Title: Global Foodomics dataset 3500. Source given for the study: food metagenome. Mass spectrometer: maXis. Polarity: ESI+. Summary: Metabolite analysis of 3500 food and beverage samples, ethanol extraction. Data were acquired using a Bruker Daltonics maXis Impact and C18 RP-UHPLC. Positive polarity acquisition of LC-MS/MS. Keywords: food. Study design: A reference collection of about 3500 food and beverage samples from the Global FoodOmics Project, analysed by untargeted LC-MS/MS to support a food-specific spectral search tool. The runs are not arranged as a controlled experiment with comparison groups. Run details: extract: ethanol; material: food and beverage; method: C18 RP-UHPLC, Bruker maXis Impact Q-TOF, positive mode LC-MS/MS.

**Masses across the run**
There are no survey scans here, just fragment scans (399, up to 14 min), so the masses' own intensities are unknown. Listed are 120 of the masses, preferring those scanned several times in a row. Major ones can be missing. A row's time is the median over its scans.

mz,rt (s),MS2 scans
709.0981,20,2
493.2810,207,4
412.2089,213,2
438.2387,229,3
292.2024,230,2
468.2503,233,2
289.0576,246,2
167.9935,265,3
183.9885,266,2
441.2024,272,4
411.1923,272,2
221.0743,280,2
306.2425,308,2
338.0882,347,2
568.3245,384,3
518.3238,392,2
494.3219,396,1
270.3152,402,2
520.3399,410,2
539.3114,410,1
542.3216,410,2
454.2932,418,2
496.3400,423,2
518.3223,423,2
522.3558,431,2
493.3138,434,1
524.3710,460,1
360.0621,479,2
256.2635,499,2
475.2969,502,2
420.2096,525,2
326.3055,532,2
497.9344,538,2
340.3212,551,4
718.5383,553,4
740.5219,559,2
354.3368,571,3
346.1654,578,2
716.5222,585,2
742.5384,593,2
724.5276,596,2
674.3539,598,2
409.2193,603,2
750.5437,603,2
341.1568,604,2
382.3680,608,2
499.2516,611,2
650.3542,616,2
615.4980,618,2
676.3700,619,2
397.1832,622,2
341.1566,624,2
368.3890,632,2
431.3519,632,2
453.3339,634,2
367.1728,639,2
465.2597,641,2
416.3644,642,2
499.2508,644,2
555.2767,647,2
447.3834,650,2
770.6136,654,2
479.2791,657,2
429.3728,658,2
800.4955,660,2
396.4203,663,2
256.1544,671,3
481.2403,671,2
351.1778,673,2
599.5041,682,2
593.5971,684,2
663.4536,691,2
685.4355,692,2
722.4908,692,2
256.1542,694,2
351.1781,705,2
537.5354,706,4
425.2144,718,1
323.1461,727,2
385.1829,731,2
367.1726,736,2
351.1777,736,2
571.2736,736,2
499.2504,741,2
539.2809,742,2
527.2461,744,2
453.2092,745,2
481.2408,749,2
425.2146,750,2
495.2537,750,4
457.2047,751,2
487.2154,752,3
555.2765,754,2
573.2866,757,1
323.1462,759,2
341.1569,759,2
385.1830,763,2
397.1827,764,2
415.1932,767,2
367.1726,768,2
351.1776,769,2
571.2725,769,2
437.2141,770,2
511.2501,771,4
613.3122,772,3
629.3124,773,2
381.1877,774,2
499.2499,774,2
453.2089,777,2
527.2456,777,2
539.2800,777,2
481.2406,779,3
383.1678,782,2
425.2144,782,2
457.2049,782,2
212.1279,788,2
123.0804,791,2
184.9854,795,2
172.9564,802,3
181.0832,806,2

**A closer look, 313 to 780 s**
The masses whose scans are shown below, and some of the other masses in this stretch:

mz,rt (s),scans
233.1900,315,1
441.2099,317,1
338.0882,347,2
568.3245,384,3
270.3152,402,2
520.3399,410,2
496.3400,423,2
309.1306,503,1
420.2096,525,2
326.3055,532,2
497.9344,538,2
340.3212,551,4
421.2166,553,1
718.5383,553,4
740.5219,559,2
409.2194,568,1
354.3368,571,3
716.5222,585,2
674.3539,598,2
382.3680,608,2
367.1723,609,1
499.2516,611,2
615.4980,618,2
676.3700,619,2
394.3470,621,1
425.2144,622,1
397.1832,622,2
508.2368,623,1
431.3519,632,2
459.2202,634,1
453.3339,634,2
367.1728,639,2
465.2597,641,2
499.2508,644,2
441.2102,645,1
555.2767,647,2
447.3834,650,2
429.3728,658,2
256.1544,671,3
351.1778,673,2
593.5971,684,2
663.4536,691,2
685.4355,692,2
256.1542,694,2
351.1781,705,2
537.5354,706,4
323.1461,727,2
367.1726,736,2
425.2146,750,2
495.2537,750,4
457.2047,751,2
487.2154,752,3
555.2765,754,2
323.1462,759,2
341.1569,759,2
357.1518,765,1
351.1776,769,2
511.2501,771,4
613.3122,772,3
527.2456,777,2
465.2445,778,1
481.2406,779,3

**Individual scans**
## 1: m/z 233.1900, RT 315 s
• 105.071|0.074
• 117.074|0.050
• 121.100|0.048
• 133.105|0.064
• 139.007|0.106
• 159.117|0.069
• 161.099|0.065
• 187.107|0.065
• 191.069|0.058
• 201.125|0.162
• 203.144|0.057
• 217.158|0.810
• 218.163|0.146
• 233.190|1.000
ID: Tentative composition C16H25O+. The call may need more than this one scan. (p = 0.82).
Peak assignments:
- 233.190 C16H25O+ (precursor)
- 217.158 C15H21O+ (CH4 lost)
- 203.144 C14H19O+ (C2H6 lost)
- 159.117 C12H15+ (C4H10O lost)
- 105.071 C8H9+

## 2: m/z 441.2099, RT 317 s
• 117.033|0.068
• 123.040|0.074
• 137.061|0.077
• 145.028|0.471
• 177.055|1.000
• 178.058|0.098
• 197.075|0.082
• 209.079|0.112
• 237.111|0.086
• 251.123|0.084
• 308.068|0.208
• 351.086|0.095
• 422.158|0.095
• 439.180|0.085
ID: [M+Na]+ of C20H34O9; a weak lead is (AA-BD)2 linear, O=C(O)CCCCC(=O)OCCCCOC(=O)CCCCC(=O)OCCCCO or something close to it. This ion alone may not settle the call. (p = 0.67).
Peak assignments:
- 177.055 C10H9O3+
- 145.028 C9H5O2+
- 117.033 C8H5O+

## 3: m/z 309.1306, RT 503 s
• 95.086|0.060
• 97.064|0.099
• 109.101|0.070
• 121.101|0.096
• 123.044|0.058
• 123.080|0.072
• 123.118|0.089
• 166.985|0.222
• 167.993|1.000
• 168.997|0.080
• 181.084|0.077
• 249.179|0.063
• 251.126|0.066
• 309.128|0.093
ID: Small ions: 121.101 C9H13+, 109.101 C8H13+, 97.064 C6H9O+. No confident formula. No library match.

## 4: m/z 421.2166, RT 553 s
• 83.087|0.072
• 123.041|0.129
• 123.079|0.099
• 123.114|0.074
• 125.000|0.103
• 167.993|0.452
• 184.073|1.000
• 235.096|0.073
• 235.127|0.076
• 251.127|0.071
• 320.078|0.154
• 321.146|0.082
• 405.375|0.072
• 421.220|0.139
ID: No confident formula. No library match.

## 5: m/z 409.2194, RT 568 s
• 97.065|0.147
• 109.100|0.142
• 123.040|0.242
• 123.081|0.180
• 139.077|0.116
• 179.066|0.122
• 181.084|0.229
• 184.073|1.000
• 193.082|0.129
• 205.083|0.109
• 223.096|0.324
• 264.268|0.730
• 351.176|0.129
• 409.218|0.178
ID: Small ions: 97.065 C6H9O+. No confident formula. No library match.

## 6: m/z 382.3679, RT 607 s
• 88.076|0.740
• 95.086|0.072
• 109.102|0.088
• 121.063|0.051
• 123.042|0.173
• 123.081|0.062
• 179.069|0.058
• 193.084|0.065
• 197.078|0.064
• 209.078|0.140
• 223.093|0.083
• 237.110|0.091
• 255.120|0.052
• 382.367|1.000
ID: Tentative composition C24H48NO2+. A better scan would help confirm this. (p = 0.82).
Peak assignments:
- 382.367 C24H48NO2+ (precursor)
- 109.102 C8H13+
- 95.086 C7H11+
- 88.076 C4H10NO+

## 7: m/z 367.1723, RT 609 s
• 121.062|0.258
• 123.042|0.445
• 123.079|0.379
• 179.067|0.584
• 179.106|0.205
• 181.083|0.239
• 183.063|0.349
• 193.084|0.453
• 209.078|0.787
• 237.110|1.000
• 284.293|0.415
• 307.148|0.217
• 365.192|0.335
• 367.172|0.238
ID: Tentative composition C17H28NaO7+. The call may need more than this one scan. (p = 0.68).
Peak assignments:
- 367.172 C17H28NaO7+ (precursor)
- 183.063 C7H12NaO4+
- 179.106 C11H15O2+
- 121.062 C6H10NaO+

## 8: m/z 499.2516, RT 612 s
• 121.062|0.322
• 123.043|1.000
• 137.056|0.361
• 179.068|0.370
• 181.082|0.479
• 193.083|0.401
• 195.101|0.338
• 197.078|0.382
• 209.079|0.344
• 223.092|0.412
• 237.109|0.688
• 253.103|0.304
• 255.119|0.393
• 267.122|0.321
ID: No confident formula. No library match.

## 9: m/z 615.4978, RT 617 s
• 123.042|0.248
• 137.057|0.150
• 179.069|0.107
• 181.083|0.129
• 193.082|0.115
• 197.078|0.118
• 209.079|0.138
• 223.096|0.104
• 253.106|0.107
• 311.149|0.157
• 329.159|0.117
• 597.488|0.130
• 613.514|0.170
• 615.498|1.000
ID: Tentative composition C39H67O5+. A better scan would help confirm this.

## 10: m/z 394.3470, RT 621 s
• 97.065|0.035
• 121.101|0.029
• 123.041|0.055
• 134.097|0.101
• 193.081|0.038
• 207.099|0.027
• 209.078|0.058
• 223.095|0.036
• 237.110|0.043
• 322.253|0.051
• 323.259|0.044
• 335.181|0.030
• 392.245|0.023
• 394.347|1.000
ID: [M+H]+ of C28H43N, probably DODPA, CC(C)(C)CC(C)(C)c1ccc(Nc2ccc(C(C)(C)CC(C)(C)C)cc2)cc1.

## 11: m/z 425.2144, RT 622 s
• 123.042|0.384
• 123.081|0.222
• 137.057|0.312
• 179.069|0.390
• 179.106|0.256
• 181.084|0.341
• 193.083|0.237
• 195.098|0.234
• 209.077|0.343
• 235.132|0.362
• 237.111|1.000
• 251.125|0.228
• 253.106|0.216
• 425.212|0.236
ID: Ion C20H34NaO8+, likely [M+Na]+ of C20H34O8; structure open. (p = 0.88).
Peak assignments:
- 251.125 C12H20NaO4+
- 235.132 C14H19O3+
- 179.106 C11H15O2+

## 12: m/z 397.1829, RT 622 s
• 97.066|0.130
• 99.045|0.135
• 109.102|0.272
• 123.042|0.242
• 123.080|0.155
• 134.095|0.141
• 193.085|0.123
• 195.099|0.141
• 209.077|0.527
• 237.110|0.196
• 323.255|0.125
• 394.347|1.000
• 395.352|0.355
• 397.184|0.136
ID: The ion is C18H30NaO8+. A better scan would help confirm this.

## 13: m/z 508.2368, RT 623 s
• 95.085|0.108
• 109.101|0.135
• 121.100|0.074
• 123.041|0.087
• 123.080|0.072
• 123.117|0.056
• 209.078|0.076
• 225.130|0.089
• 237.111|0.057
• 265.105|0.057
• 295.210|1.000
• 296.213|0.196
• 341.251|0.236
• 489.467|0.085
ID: Small ions: 123.117 C9H15+, 109.101 C8H13+, 95.085 C7H11+. No confident formula. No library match.

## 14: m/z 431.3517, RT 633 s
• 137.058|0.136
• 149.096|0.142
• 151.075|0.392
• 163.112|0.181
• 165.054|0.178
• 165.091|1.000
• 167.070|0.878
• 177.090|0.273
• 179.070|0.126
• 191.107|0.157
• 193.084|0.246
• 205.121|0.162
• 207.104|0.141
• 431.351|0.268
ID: Tentative composition C28H47O3+. A better scan would help confirm this. (p = 0.78).
Peak assignments:
- 431.351 C28H47O3+ (precursor)
- 205.121 C13H17O2+
- 191.107 C12H15O2+
- 177.090 C11H13O2+
- 167.070 C9H11O3+
- 165.091 C10H13O2+
- 165.054 C9H9O3+
- 163.112 C11H15O+
- 151.075 C9H11O2+
- 149.096 C10H13O+

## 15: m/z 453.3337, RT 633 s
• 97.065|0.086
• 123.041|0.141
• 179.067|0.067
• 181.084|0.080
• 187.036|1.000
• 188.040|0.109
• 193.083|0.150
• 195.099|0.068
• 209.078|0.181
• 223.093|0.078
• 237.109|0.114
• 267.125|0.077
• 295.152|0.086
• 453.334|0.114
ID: Tentative composition C28H46NaO3+. This ion alone may not settle the call. (p = 0.78).
Peak assignments:
- 453.334 C28H46NaO3+ (precursor)
- 187.036 C9H8NaO3+
- 97.065 C6H9O+

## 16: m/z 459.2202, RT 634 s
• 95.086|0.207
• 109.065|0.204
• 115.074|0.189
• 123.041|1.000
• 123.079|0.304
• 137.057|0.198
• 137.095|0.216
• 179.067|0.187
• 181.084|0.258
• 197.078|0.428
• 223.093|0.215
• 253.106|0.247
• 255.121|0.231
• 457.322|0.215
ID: Tentative composition C20H36NaO10+. This ion alone may not settle the call. (p = 0.64).
Peak assignments:
- 255.121 C13H19O5+
- 137.095 C9H13O+
- 115.074 C6H11O2+
- 109.065 C7H9O+
- 95.086 C7H11+

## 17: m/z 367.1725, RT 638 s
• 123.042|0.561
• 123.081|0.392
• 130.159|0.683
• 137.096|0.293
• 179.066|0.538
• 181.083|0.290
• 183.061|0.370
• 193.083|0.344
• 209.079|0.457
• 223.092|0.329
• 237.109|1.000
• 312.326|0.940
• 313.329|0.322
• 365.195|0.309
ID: Tentative composition C17H28NaO7+. (p = 0.50).
Peak assignments:
- 137.096 C9H13O+

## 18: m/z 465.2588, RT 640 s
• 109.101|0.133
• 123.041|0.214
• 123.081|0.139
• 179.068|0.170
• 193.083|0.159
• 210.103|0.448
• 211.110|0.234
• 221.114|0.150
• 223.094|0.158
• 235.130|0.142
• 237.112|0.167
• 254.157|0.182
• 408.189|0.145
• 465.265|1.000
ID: Small ions: 109.101 C8H13+. No confident formula. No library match.

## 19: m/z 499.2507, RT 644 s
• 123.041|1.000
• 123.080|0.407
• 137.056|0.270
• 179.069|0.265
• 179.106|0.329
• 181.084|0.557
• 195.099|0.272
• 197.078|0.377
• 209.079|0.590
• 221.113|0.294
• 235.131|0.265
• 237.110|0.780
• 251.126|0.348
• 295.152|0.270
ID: No confident formula. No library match.

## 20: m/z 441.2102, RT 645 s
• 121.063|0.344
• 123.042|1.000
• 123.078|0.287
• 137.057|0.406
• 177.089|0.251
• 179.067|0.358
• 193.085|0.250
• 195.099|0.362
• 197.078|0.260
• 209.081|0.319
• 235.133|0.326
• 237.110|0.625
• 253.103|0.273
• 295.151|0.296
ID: Tentative composition C20H34NaO9+. A better scan would help confirm this. (p = 0.60).
Peak assignments:
- 295.151 C14H24NaO5+
- 235.133 C14H19O3+
- 177.089 C9H14NaO2+
- 121.063 C6H10NaO+

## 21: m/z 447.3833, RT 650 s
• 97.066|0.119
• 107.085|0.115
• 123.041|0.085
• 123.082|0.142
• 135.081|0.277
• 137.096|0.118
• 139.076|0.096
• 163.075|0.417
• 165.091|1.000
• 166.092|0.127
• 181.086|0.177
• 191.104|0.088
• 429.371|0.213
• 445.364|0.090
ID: Ion C29H51O3+, likely [M+H]+ of C29H50O3; structure open. (p = 0.82). Class: Prenol lipids.
Peak assignments:
- 429.371 C29H49O2+ (H2O lost)
- 165.091 C10H13O2+
- 163.075 C10H11O2+
- 139.076 C8H11O2+
- 137.096 C9H13O+
- 135.081 C9H11O+
- 107.085 C8H11+
Chance of each structure for C29H50O3 [M+H]+:
- Tocopherylquinone, CC1=C(C)C(=O)C(CCC(C)(O)CCCC(C)CCCC(C)CCCC(C)C)=C(C)C1=O (50%)
- CC1=C(C)C(=O)C2(CCC(C)CCCC(C)CCCC(C)CCCC(C)C)OC2(C)C1=O (6%)
- CC1=C(C)C2=C(CCC(C)(CCCC(C)CCCC(C)CCCC(C)C)O2)C(C)(O)C1=O (6%)
- Cc1c(O)c(C)c2c(c1CO)OC(C)(CCCC(C)CCCC(C)CCCC(C)C)CC2 (5%)
- CC1=C(C)C(C)(O)C(=O)C2=C1OC(C)(CCCC(C)CCCC(C)CCCC(C)C)CC2 (4%)
- other (29%)

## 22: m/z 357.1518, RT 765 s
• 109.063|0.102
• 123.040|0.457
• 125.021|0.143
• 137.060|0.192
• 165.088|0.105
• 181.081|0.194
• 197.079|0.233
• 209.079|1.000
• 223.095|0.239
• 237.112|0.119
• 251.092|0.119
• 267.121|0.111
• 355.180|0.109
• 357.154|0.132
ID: Ion C15H26NaO8+, likely [M+Na]+ of C15H26O8; structure open. (p = 0.81).
Peak assignments:
- 357.154 C15H26NaO8+ (precursor)
- 251.092 C13H15O5+
- 223.095 C12H15O4+
- 165.088 C8H14NaO2+
- 125.021 C4H6NaO3+
- 109.063 C5H10NaO+

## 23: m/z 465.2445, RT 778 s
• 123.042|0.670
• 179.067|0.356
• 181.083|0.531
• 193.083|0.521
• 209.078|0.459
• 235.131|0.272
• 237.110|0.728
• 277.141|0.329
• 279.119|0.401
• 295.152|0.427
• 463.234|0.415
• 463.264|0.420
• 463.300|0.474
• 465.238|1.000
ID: No confident formula. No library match.

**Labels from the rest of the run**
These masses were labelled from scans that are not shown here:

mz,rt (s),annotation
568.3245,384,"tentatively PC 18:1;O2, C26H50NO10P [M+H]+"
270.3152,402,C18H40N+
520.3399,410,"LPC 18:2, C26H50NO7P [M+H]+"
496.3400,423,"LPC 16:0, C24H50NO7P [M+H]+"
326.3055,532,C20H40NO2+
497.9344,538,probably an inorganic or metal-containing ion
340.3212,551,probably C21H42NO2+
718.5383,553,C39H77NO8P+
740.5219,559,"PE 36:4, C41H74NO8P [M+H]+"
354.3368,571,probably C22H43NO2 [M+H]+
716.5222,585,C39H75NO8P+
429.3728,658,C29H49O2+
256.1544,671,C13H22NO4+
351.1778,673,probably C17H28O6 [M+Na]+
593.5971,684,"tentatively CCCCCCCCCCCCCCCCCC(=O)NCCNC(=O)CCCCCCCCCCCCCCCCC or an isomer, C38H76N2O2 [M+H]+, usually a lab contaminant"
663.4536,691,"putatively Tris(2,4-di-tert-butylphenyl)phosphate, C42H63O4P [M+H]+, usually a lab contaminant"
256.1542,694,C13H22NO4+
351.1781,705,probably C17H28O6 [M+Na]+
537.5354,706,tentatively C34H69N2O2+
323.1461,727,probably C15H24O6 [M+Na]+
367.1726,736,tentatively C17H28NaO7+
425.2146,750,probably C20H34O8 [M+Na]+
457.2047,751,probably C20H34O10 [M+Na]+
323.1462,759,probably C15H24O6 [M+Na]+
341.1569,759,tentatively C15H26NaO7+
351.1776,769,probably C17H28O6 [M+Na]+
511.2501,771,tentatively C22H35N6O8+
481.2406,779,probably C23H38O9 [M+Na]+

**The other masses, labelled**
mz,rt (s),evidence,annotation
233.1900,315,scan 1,tentatively C16H25O+
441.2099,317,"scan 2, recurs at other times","tentatively (AA-BD)2 linear or an isomer, C20H34O9 [M+Na]+, usually a lab contaminant (perhaps background, or a peak's tail)"
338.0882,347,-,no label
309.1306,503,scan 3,no label
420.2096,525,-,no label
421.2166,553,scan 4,no label
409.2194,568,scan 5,no label
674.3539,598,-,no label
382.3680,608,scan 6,tentatively C24H48NO2+
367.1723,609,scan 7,tentatively C17H28NaO7+
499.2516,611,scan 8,no label
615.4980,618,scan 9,tentatively C39H67O5+
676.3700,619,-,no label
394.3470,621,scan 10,"likely DODPA, C28H43N [M+H]+, usually a lab contaminant"
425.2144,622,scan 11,probably C20H34O8 [M+Na]+
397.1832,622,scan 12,probably C18H30NaO8+
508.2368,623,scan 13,no label
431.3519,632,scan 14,tentatively C28H47O3+
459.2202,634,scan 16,tentatively C20H36NaO10+
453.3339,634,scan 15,tentatively C28H46NaO3+
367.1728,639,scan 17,tentatively C17H28NaO7+
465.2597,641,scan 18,no label
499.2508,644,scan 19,no label
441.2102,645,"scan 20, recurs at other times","tentatively C20H34NaO9+ (perhaps background, or a peak's tail)"
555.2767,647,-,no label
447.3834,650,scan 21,probably C29H50O3 [M+H]+
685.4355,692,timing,"probably [M+Na]+ of the molecule that gives 663.4536 (putatively Tris(2,4-di-tert-butylphenyl)phosphate), usually a lab contaminant"
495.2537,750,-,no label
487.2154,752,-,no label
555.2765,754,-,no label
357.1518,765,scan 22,probably C15H26O8 [M+Na]+
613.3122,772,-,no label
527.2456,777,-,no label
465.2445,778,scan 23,no label

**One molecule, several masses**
- At 691 s, 2 masses probably come from one molecule, putatively Tris(2,4-di-tert-butylphenyl)phosphate (C42H63O4P), usually a lab contaminant: 663.4536 [M+H]+ and 685.4355 [M+Na]+.